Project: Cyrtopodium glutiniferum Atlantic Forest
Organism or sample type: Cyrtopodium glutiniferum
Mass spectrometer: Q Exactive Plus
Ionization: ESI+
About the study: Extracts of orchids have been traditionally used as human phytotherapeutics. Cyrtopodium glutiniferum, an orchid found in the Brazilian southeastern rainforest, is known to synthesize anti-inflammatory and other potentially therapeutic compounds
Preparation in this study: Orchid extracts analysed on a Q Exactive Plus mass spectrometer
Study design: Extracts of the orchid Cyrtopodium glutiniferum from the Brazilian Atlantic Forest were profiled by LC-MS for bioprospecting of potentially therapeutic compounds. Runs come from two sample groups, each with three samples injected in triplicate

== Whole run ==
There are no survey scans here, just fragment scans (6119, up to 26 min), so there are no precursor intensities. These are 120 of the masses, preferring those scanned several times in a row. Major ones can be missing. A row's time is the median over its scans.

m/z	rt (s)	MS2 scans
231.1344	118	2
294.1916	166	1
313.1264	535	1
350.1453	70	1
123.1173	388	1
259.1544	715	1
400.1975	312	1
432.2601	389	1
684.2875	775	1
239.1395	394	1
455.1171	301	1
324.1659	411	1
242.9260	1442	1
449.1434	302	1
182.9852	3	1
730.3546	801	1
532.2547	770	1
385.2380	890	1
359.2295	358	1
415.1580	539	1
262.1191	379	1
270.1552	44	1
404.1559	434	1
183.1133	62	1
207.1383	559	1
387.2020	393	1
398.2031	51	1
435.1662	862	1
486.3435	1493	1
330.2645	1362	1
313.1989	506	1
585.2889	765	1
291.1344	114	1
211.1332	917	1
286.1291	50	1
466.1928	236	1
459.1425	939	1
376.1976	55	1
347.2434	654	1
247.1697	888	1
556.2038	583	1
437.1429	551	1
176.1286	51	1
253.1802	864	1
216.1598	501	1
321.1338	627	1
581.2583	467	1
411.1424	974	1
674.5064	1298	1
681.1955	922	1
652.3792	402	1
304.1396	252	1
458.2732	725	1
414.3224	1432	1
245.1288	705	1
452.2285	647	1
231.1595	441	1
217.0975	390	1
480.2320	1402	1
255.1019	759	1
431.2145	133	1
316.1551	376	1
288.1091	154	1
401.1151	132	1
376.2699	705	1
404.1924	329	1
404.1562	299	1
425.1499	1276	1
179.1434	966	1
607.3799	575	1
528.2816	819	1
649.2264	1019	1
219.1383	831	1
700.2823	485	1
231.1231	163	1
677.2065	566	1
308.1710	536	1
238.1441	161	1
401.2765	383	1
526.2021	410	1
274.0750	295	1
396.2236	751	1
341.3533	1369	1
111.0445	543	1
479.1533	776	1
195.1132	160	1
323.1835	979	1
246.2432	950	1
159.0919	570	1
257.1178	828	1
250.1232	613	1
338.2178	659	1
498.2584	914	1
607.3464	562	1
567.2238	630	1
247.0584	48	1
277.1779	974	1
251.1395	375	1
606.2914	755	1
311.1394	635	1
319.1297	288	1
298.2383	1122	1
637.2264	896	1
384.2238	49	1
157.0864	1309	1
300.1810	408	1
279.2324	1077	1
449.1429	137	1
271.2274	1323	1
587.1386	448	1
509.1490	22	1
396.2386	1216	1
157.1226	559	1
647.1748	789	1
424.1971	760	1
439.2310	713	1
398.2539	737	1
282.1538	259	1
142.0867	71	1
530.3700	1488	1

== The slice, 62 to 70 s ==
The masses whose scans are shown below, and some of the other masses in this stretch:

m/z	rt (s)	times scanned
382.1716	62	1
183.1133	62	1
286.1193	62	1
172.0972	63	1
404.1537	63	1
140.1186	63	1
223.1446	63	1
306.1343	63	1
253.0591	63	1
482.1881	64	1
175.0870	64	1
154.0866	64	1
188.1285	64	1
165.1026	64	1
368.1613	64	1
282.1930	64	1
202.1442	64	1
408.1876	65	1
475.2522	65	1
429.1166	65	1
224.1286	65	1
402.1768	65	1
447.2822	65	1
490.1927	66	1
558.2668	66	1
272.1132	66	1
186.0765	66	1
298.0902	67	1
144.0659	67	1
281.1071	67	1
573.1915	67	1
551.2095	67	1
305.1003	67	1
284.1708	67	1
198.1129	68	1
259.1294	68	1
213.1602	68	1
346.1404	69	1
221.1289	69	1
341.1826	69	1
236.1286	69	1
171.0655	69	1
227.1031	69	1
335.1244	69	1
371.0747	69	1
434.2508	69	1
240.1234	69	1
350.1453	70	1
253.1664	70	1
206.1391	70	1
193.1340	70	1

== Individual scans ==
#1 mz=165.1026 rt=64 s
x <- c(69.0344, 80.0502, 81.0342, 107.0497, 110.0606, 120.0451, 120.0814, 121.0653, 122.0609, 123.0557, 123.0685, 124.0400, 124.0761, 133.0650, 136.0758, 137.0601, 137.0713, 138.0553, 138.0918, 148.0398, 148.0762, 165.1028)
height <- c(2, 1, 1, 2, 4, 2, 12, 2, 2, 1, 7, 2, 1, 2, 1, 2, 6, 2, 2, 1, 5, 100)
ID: Ion formula C9H13N2O+; adduct and structure open. Confidence 1.00.
Annotated peaks:
  69.0344: C4H5O+ loss of C5H8N2
  80.0502: C5H6N+ loss of C4H7NO
  81.0342: C5H5O+ loss of C4H8N2
  107.0497: C7H7O+ loss of C2H6N2
  110.0606: C6H8NO+ loss of C3H5N
  120.0451: C7H6NO+ loss of C2H7N
  120.0814: C8H10N+ loss of CH3NO
  121.0653: C8H9O+ loss of CH4N2
  122.0609: C7H8NO+ loss of C2H5N
  123.0557: C6H7N2O+ loss of C3H6
  123.0685: C7H9NO+•
  124.0761: C7H10NO+ loss of C2H3N
  136.0758: C8H10NO+ loss of CH3N
  137.0713: C7H9N2O+ loss of C2H4
  138.0918: C8H12NO+ loss of HCN
  148.0762: C9H10NO+ loss of NH3
  165.1028: C9H13N2O+ (precursor)

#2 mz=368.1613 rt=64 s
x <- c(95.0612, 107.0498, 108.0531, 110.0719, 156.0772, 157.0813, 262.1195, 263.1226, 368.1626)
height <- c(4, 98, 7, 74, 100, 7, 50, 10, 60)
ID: C20H22N3O4+ fits the precursor's mass; [M+H]+ of C20H21N3O4. Structure not assigned.
Annotated peaks:
  95.0612: C5H7N2+
  107.0498: C7H7O+
  110.0719: C5H8N3+
  156.0772: C6H10N3O2+
  262.1195: C13H16N3O3+
  368.1626: C20H22N3O4+ (precursor)

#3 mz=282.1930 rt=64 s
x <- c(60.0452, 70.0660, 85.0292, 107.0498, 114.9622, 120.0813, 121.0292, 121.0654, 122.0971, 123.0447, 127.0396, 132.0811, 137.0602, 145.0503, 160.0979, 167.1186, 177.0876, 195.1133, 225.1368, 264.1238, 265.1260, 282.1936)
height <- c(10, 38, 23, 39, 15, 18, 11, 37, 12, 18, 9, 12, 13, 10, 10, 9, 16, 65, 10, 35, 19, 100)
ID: Fragments with one fitting formula: 167.1186 C9H15N2O+, 132.0811 C9H10N+, 122.0971 C8H12N+, 120.0813 C8H10N+, 70.0660 C4H8N+. Possible markers: 120.0813 (phenylalanine immonium), 70.0660 (proline immonium). No formula scored well. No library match.

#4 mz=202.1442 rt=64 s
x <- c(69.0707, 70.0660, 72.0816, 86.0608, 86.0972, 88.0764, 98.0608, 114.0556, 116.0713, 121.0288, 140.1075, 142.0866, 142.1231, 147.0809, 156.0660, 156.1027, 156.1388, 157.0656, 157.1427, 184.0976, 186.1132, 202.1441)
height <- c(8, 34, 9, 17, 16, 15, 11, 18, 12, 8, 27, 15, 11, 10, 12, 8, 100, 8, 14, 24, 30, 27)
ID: C10H20NO3+; most likely C10H19NO3 as [M+H]+. No structure assigned. Confidence 0.98. Likely class: Carboxylic acids and derivatives.
Annotated peaks:
  69.0707: C5H9+
  70.0660: C4H8N+
  72.0816: C4H10N+
  86.0608: C4H8NO+
  86.0972: C5H12N+
  88.0764: C4H10NO+
  98.0608: C5H8NO+
  114.0556: C5H8NO2+ loss of C5H12O
  116.0713: C5H10NO2+ loss of C5H10O
  140.1075: C8H14NO+ loss of C2H6O2
  142.0866: C7H12NO2+ loss of C3H8O
  142.1231: C8H16NO+ loss of C2H4O2
  156.1027: C8H14NO2+ loss of C2H6O
  156.1388: C9H18NO+ loss of CH2O2
  186.1132: C9H16NO3+ loss of CH4
  202.1441: C10H20NO3+ (precursor)

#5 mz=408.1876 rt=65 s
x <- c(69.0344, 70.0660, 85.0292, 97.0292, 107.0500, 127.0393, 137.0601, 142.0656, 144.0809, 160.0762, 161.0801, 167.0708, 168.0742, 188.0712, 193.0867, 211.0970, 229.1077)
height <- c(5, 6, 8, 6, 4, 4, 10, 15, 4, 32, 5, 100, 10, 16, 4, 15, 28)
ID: Ion formula C17H30NO10+; adduct and structure open. Confidence 1.00.
Annotated peaks:
  69.0344: C4H5O+
  85.0292: C4H5O2+
  97.0292: C5H5O2+
  107.0500: C7H7O+
  127.0393: C6H7O3+
  137.0601: C8H9O2+
  160.0762: C10H10NO+
  167.0708: C9H11O3+
  188.0712: C11H10NO2+
  193.0867: C11H13O3+
  211.0970: C11H15O4+
  229.1077: C11H17O5+

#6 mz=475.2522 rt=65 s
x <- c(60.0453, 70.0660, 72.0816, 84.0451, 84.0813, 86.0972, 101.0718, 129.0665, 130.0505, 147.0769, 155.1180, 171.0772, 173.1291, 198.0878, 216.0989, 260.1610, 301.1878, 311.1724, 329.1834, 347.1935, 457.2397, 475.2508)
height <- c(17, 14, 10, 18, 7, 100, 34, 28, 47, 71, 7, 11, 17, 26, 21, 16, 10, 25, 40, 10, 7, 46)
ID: C19H35N6O8+; most likely C19H34N6O8 as [M+H]+. No structure assigned. Confidence 0.99.
Annotated peaks:
  60.0453: C2H6NO+
  70.0660: C4H8N+
  72.0816: C4H10N+
  84.0451: C4H6NO+
  84.0813: C5H10N+
  86.0972: C5H12N+
  101.0718: C4H9N2O+
  129.0665: C5H9N2O2+
  130.0505: C5H8NO3+
  147.0769: C5H11N2O3+
  155.1180: C8H15N2O+
  171.0772: C7H11N2O3+
  173.1291: C8H17N2O2+
  198.0878: C8H12N3O3+
  216.0989: C8H14N3O4+
  301.1878: C13H25N4O4+
  329.1834: C14H25N4O5+
  347.1935: C14H27N4O6+
  475.2508: C19H35N6O8+ (precursor)

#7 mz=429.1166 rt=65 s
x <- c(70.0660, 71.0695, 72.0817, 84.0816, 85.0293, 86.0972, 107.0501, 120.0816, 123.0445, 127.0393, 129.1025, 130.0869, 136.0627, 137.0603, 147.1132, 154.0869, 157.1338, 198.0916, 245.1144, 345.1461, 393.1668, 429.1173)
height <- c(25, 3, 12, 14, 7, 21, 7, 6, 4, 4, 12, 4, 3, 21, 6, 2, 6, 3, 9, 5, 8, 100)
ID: Fragments with one fitting formula: 154.0869 C8H12NO2+, 147.1132 C6H15N2O2+, 136.0627 C5H6N5+, 130.0869 C6H12NO2+, 129.1025 C6H13N2O+, 127.0393 C6H7O3+, 123.0445 C7H7O2+, 120.0816 C8H10N+, 107.0501 C7H7O+, 86.0972 C5H12N+, 85.0293 C4H5O2+, 84.0816 C5H10N+, 70.0660 C4H8N+. Possible markers: 120.0816 (phenylalanine immonium), 86.0972 (leucine or isoleucine immonium), 84.0816 (lysine or pipecolate immonium). No formula scored well. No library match.

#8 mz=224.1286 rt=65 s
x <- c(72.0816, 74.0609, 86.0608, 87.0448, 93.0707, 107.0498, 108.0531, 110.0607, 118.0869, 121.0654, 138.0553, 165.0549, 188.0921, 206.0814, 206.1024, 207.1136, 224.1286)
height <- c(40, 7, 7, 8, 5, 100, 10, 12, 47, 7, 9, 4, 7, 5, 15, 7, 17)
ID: Ion formula C12H18NO3+; adduct and structure open. Confidence 1.00.
Annotated peaks:
  72.0816: C4H10N+
  74.0609: C3H8NO+
  86.0608: C4H8NO+
  87.0448: C4H7O2+
  93.0707: C7H9+
  107.0498: C7H7O+
  110.0607: C6H8NO+
  118.0869: C5H12NO2+
  121.0654: C8H9O+
  138.0553: C7H8NO2+ loss of C5H10O
  165.0549: C9H9O3+ loss of C3H9N
  224.1286: C12H18NO3+ (precursor)

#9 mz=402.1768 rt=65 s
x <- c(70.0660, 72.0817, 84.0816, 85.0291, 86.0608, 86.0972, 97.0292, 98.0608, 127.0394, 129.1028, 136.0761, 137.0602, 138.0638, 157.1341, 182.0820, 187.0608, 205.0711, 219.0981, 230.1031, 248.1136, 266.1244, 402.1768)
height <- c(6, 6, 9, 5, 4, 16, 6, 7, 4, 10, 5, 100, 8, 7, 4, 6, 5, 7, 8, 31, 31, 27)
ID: C18H28NO9+; most likely C18H27NO9 as [M+H]+. No structure assigned. Confidence 0.96.
Annotated peaks:
  70.0660: C4H8N+
  72.0817: C4H10N+
  84.0816: C5H10N+
  85.0291: C4H5O2+
  86.0608: C4H8NO+
  86.0972: C5H12N+
  97.0292: C5H5O2+
  98.0608: C5H8NO+
  127.0394: C6H7O3+
  136.0761: C8H10NO+
  137.0602: C8H9O2+
  182.0820: C9H12NO3+
  187.0608: C8H11O5+
  205.0711: C8H13O6+
  230.1031: C10H16NO5+
  248.1136: C10H18NO6+
  266.1244: C10H20NO7+
  402.1768: C18H28NO9+ (precursor)

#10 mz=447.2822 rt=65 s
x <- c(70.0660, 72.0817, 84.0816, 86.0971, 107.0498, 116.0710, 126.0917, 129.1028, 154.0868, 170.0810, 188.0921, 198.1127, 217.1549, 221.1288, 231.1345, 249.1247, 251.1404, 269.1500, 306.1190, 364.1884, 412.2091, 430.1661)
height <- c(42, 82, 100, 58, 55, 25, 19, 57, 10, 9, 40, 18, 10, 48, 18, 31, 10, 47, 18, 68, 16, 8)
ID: Fragments with one fitting formula: 154.0868 C8H12NO2+, 129.1028 C6H13N2O+, 126.0917 C7H12NO+, 116.0710 C5H10NO2+, 107.0498 C7H7O+, 86.0971 C5H12N+, 84.0816 C5H10N+, 72.0817 C4H10N+. Possible markers: 86.0971 (leucine or isoleucine immonium), 84.0816 (lysine or pipecolate immonium). No formula scored well. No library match.

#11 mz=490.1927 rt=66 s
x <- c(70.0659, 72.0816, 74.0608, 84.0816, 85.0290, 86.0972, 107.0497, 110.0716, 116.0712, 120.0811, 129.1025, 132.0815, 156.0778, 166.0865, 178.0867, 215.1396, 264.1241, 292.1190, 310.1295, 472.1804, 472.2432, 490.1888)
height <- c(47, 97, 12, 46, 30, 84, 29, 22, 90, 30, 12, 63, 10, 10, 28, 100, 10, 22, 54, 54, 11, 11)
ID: Best ion formula, uncertain: C21H32NO12+. Confidence 0.71.
Annotated peaks:
  70.0659: C4H8N+
  72.0816: C4H10N+
  74.0608: C3H8NO+
  84.0816: C5H10N+
  85.0290: C4H5O2+
  86.0972: C5H12N+
  107.0497: C7H7O+
  116.0712: C5H10NO2+
  120.0811: C8H10N+
  132.0815: C9H10N+
  166.0865: C9H12NO2+
  178.0867: C10H12NO2+
  264.1241: C14H18NO4+
  292.1190: C15H18NO5+
  310.1295: C15H20NO6+

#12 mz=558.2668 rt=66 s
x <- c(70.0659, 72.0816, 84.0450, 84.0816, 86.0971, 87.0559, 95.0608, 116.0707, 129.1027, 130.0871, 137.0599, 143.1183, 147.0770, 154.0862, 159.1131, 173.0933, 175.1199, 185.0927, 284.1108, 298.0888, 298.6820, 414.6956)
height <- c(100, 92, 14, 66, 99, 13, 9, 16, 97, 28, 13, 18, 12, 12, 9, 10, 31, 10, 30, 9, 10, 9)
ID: Fragments with one fitting formula: 173.0933 C7H13N2O3+, 147.0770 C5H11N2O3+, 143.1183 C7H15N2O+, 130.0871 C6H12NO2+, 129.1027 C6H13N2O+, 95.0608 C5H7N2+, 87.0559 C3H7N2O+, 86.0971 C5H12N+, 84.0816 C5H10N+, 84.0450 C4H6NO+, 72.0816 C4H10N+, 70.0659 C4H8N+. Possible markers: 86.0971 (leucine or isoleucine immonium), 84.0816 (lysine or pipecolate immonium), 70.0659 (proline immonium). No formula scored well. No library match.

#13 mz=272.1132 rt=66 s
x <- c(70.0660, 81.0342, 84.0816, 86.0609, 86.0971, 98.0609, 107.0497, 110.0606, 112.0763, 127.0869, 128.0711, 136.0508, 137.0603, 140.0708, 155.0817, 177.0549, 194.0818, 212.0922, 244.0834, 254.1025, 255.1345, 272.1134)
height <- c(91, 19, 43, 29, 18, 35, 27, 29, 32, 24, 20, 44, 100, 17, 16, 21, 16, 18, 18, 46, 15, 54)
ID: Ion formula C12H18NO6+; adduct and structure open. Confidence 0.94.
Annotated peaks:
  70.0660: C4H8N+
  81.0342: C5H5O+
  84.0816: C5H10N+
  86.0609: C4H8NO+
  86.0971: C5H12N+
  98.0609: C5H8NO+
  107.0497: C7H7O+
  110.0606: C6H8NO+
  112.0763: C6H10NO+
  128.0711: C6H10NO2+
  137.0603: C8H9O2+
  140.0708: C7H10NO2+
  177.0549: C10H9O3+
  194.0818: C10H12NO3+ loss of C2H6O3
  212.0922: C10H14NO4+ loss of C2H4O2
  244.0834: C10H14NO6+ loss of C2H4
  272.1134: C12H18NO6+ (precursor)

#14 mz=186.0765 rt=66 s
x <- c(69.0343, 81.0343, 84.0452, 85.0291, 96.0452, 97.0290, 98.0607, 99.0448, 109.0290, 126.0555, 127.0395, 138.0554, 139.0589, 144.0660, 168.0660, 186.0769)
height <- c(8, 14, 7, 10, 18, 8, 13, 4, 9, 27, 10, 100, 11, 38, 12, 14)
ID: Ion formula C8H12NO4+; adduct and structure open. Confidence 1.00. Likely class: Organooxygen compounds.
Annotated peaks:
  69.0343: C4H5O+
  81.0343: C5H5O+
  84.0452: C4H6NO+
  85.0291: C4H5O2+
  96.0452: C5H6NO+ loss of C3H6O3
  97.0290: C5H5O2+ loss of C3H7NO2
  98.0607: C5H8NO+ loss of C3H4O3
  99.0448: C5H7O2+ loss of C3H5NO2
  109.0290: C6H5O2+ loss of C2H7NO2
  126.0555: C6H8NO2+ loss of C2H4O2
  127.0395: C6H7O3+ loss of C2H5NO
  138.0554: C7H8NO2+ loss of CH4O2
  144.0660: C6H10NO3+ loss of C2H2O
  168.0660: C8H10NO3+ loss of H2O
  186.0769: C8H12NO4+ (precursor)

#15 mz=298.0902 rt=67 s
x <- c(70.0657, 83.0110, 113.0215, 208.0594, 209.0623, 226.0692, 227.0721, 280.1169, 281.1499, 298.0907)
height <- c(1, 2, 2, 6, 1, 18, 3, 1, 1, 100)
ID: Level 3: related to the [M+Na]+ ion of N-Acetylmuramic Acid, CC(=O)NC1C(O)OC(CO)C(O)C1OC(C)C(=O)O, with -H2O (-18.0106 Da). (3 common, 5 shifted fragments) That gives C11H17NNaO7+. Treat the relationship as a lead only.
Annotated peaks:
  70.0657: C4H8N+
  83.0110: C2H4NaO2+
  113.0215: C3H6NaO3+
  208.0594: C8H11NNaO4+ loss of C3H6O3
  226.0692: C8H13NNaO5+ loss of C3H4O2
  298.0907: C11H17NNaO7+ (precursor)

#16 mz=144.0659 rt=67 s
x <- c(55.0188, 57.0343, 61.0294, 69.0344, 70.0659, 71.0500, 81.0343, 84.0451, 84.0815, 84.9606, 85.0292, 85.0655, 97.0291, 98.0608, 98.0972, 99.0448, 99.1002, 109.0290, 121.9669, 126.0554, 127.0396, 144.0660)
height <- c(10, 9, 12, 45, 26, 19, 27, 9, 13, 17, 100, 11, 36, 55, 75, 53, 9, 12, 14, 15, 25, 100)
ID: Ion formula C6H10NO3+; adduct and structure open. May be an in-source fragment. Confidence 0.99.
Annotated peaks:
  55.0188: C3H3O+ loss of C3H7NO2
  57.0343: C3H5O+ loss of C3H5NO2
  61.0294: C2H5O2+ loss of C4H5NO
  69.0344: C4H5O+ loss of C2H5NO2
  70.0659: C4H8N+ loss of C2H2O3
  71.0500: C4H7O+ loss of C2H3NO2
  81.0343: C5H5O+ loss of CH5NO2
  84.0451: C4H6NO+ loss of C2H4O2
  85.0292: C4H5O2+ loss of C2H5NO
  85.0655: C5H9O+ loss of CHNO2
  97.0291: C5H5O2+ loss of CH5NO
  98.0608: C5H8NO+ loss of CH2O2
  99.0448: C5H7O2+ loss of CH3NO
  109.0290: C6H5O2+ loss of H2O + NH3
  126.0554: C6H8NO2+ loss of H2O
  127.0396: C6H7O3+ loss of NH3
  144.0660: C6H10NO3+ (precursor)

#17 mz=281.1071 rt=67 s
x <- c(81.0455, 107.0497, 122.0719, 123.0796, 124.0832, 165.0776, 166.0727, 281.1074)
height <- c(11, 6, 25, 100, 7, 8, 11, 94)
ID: [M+H]+ of C12H16N4O2S; a weak lead is Cc1ncc(Cn2c(C)c(CCO)sc2=O)c(N)n1 or something close to it. Confidence 0.51.
Annotated peaks:
  81.0455: C4H5N2+
  107.0497: C7H7O+
  122.0719: C6H8N3+
  123.0796: C6H9N3+•
  165.0776: C7H9N4O+
  281.1074: C12H17N4O2S+ (precursor)
Possible structures for C12H16N4O2S [M+H]+ (probability):
  Cc1ncc(Cn2c(C)c(CCO)sc2=O)c(N)n1, p=0.38
  none of these, p=0.62

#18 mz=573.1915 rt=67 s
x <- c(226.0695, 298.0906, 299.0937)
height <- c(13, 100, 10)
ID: C22H34N2NaO14+; most likely C11H17NO7 as [2M+Na]+. No structure assigned. Another ion of the same compound would help confirm this. Confidence 0.92.
Annotated peaks:
  226.0695: C8H13NNaO5+
  298.0906: C11H17NNaO7+

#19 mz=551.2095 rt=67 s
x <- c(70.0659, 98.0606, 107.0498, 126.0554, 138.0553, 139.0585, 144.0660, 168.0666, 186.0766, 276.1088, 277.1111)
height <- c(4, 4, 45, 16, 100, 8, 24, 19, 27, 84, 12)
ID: Comes out with scan 18, and the two masses fit one molecule, C11H17NO7, as [2M+Na]+ there and [2M+H]+ here. The ion is then C22H35N2O14+.
Annotated peaks:
  70.0659: C4H8N+
  98.0606: C5H8NO+
  107.0498: C7H7O+
  126.0554: C6H8NO2+
  138.0553: C7H8NO2+
  144.0660: C6H10NO3+
  168.0666: C8H10NO3+
  186.0766: C8H12NO4+
  276.1088: C11H18NO7+

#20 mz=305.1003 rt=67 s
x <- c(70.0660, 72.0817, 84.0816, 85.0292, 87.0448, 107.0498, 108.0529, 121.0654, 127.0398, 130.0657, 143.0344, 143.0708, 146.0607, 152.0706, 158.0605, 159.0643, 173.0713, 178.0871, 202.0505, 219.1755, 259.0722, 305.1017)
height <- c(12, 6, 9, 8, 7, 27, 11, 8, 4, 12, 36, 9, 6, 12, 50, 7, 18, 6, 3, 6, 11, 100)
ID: Fragments with one fitting formula: 158.0605 C10H8NO+, 143.0708 C7H11O3+, 143.0344 C6H7O4+, 130.0657 C9H8N+, 127.0398 C6H7O3+, 121.0654 C8H9O+, 107.0498 C7H7O+, 87.0448 C4H7O2+, 85.0292 C4H5O2+, 84.0816 C5H10N+. Possible markers: 130.0657 (indole methylene), 84.0816 (lysine or pipecolate immonium). No formula scored well. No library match.

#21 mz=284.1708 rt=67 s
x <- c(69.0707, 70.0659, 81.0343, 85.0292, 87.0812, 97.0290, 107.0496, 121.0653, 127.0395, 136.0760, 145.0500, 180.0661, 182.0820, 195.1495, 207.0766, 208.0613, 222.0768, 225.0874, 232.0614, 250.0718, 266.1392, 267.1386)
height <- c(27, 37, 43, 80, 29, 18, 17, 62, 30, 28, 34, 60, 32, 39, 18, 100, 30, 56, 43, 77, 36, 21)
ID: Fragments with one fitting formula: 87.0812 C5H11O+, 81.0343 C5H5O+, 70.0659 C4H8N+, 69.0707 C5H9+. Possible markers: 70.0659 (proline immonium). No formula scored well. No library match.

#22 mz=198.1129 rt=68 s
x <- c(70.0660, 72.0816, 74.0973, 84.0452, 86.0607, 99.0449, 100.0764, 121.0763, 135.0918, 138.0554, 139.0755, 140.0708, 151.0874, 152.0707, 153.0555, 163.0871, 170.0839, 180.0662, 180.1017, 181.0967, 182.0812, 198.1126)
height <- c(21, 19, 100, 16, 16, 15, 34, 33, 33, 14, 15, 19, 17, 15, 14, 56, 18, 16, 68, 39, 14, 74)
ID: Ion formula C10H16NO3+; adduct and structure open. Confidence 0.99.
Annotated peaks:
  70.0660: C4H8N+
  72.0816: C4H10N+
  74.0973: C4H12N+
  84.0452: C4H6NO+
  86.0607: C4H8NO+
  99.0449: C5H7O2+ loss of C5H9NO
  100.0764: C5H10NO+ loss of C5H6O2
  138.0554: C7H8NO2+ loss of C3H8O
  139.0755: C8H11O2+ loss of C2H5NO
  140.0708: C7H10NO2+ loss of C3H6O
  152.0707: C8H10NO2+ loss of C2H6O
  153.0555: C8H9O3+ loss of C2H7N
  182.0812: C9H12NO3+ loss of CH4
  198.1126: C10H16NO3+ (precursor)

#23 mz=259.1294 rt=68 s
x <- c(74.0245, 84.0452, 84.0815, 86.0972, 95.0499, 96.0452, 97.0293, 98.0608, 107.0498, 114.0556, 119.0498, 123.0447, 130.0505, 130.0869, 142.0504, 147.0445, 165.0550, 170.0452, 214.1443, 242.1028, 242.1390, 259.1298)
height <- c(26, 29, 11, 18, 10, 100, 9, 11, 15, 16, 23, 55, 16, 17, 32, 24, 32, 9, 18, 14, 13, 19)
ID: Ion formula C11H19N2O5+; adduct and structure open. Confidence 0.98. Likely class: Carboxylic acids and derivatives.
Annotated peaks:
  74.0245: C2H4NO2+
  84.0452: C4H6NO+
  84.0815: C5H10N+
  86.0972: C5H12N+
  95.0499: C6H7O+
  96.0452: C5H6NO+
  97.0293: C5H5O2+
  98.0608: C5H8NO+
  107.0498: C7H7O+
  114.0556: C5H8NO2+
  119.0498: C8H7O+
  123.0447: C7H7O2+
  130.0505: C5H8NO3+
  130.0869: C6H12NO2+
  142.0504: C6H8NO3+
  147.0445: C9H7O2+
  165.0550: C9H9O3+
  170.0452: C7H8NO4+ loss of C4H11NO
  242.1028: C11H16NO5+ loss of NH3
  259.1298: C11H19N2O5+ (precursor)

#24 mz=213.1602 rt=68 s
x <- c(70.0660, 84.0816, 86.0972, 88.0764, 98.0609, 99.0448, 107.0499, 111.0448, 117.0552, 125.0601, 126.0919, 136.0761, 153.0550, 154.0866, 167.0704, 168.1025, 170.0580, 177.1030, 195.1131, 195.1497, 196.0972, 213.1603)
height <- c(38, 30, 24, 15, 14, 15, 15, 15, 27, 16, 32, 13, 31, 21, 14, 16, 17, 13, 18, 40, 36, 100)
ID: Ion formula C11H21N2O2+; adduct and structure open. Confidence 0.96.
Annotated peaks:
  70.0660: C4H8N+
  84.0816: C5H10N+
  86.0972: C5H12N+
  88.0764: C4H10NO+
  98.0609: C5H8NO+
  99.0448: C5H7O2+
  107.0499: C7H7O+
  111.0448: C6H7O2+
  125.0601: C7H9O2+ loss of C4H12N2
  126.0919: C7H12NO+ loss of C4H9NO
  136.0761: C8H10NO+
  154.0866: C8H12NO2+ loss of C3H9N
  168.1025: C9H14NO2+ loss of C2H7N
  195.1497: C11H19N2O+ loss of H2O
  213.1603: C11H21N2O2+ (precursor)

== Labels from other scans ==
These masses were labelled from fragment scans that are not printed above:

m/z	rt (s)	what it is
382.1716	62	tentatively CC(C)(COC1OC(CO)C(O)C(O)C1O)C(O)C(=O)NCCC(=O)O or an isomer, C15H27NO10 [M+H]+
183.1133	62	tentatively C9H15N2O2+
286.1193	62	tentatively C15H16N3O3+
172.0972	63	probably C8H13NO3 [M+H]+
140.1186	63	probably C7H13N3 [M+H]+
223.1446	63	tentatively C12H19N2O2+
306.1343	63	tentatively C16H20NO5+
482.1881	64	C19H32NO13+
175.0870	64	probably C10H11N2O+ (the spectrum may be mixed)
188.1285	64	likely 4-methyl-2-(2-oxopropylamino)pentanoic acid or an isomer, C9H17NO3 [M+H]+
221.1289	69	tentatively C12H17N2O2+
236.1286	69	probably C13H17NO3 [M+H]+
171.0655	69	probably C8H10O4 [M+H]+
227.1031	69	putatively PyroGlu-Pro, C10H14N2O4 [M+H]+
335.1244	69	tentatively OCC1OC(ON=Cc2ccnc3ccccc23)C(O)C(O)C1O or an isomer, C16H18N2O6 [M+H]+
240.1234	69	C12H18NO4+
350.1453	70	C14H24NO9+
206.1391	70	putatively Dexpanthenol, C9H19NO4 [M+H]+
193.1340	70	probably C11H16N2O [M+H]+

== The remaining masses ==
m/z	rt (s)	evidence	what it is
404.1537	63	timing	probably [M+Na]+ of the molecule that gives 382.1716 (C15H27NO10)
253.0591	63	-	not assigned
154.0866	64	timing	probably [M+H-H2O]+ of the molecule that gives 172.0972 (C8H13NO3)
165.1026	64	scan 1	C9H13N2O+
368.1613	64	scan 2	probably C20H21N3O4 [M+H]+
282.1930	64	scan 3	not assigned
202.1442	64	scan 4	probably C10H19NO3 [M+H]+
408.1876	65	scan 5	C17H30NO10+
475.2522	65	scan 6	probably C19H34N6O8 [M+H]+
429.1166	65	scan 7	not assigned
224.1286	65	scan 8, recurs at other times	C12H18NO3+ (perhaps background, or a peak's tail)
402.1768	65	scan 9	probably C18H27NO9 [M+H]+
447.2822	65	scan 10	not assigned
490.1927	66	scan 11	tentatively C21H32NO12+
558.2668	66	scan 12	not assigned
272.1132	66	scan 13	C12H18NO6+
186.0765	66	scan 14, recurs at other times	C8H12NO4+ (perhaps background, or a peak's tail)
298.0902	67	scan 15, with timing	probably [M+Na]+ of the molecule that gives 573.1915 (C11H17NO7)
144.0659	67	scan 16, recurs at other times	C6H10NO3+ (perhaps background, or a peak's tail)
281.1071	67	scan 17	tentatively Cc1ncc(Cn2c(C)c(CCO)sc2=O)c(N)n1 or an isomer, C12H16N4O2S [M+H]+
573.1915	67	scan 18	probably C11H17NO7 [2M+Na]+
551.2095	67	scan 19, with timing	probably [2M+H]+ of the molecule that gives 573.1915 (C11H17NO7)
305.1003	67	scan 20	not assigned
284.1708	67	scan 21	not assigned
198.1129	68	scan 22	C10H16NO3+
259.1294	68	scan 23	C11H19N2O5+
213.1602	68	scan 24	C11H21N2O2+
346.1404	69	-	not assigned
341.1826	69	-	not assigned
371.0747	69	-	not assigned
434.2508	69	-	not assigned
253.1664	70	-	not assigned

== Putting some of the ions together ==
- At 62 s, 2 masses probably come from one molecule, tentatively CC(C)(COC1OC(CO)C(O)C(O)C1O)C(O)C(=O)NCCC(=O)O or an isomer (C15H27NO10): 382.1716 [M+H]+ and 404.1537 [M+Na]+.
- At 63 s, 2 masses probably come from one molecule, C8H13NO3: 172.0972 [M+H]+ and 154.0866 [M+H-H2O]+.
- At 67 s, 3 masses probably come from one molecule, C11H17NO7: 573.1915 [2M+Na]+, 298.0902 [M+Na]+ and 551.2095 [2M+H]+.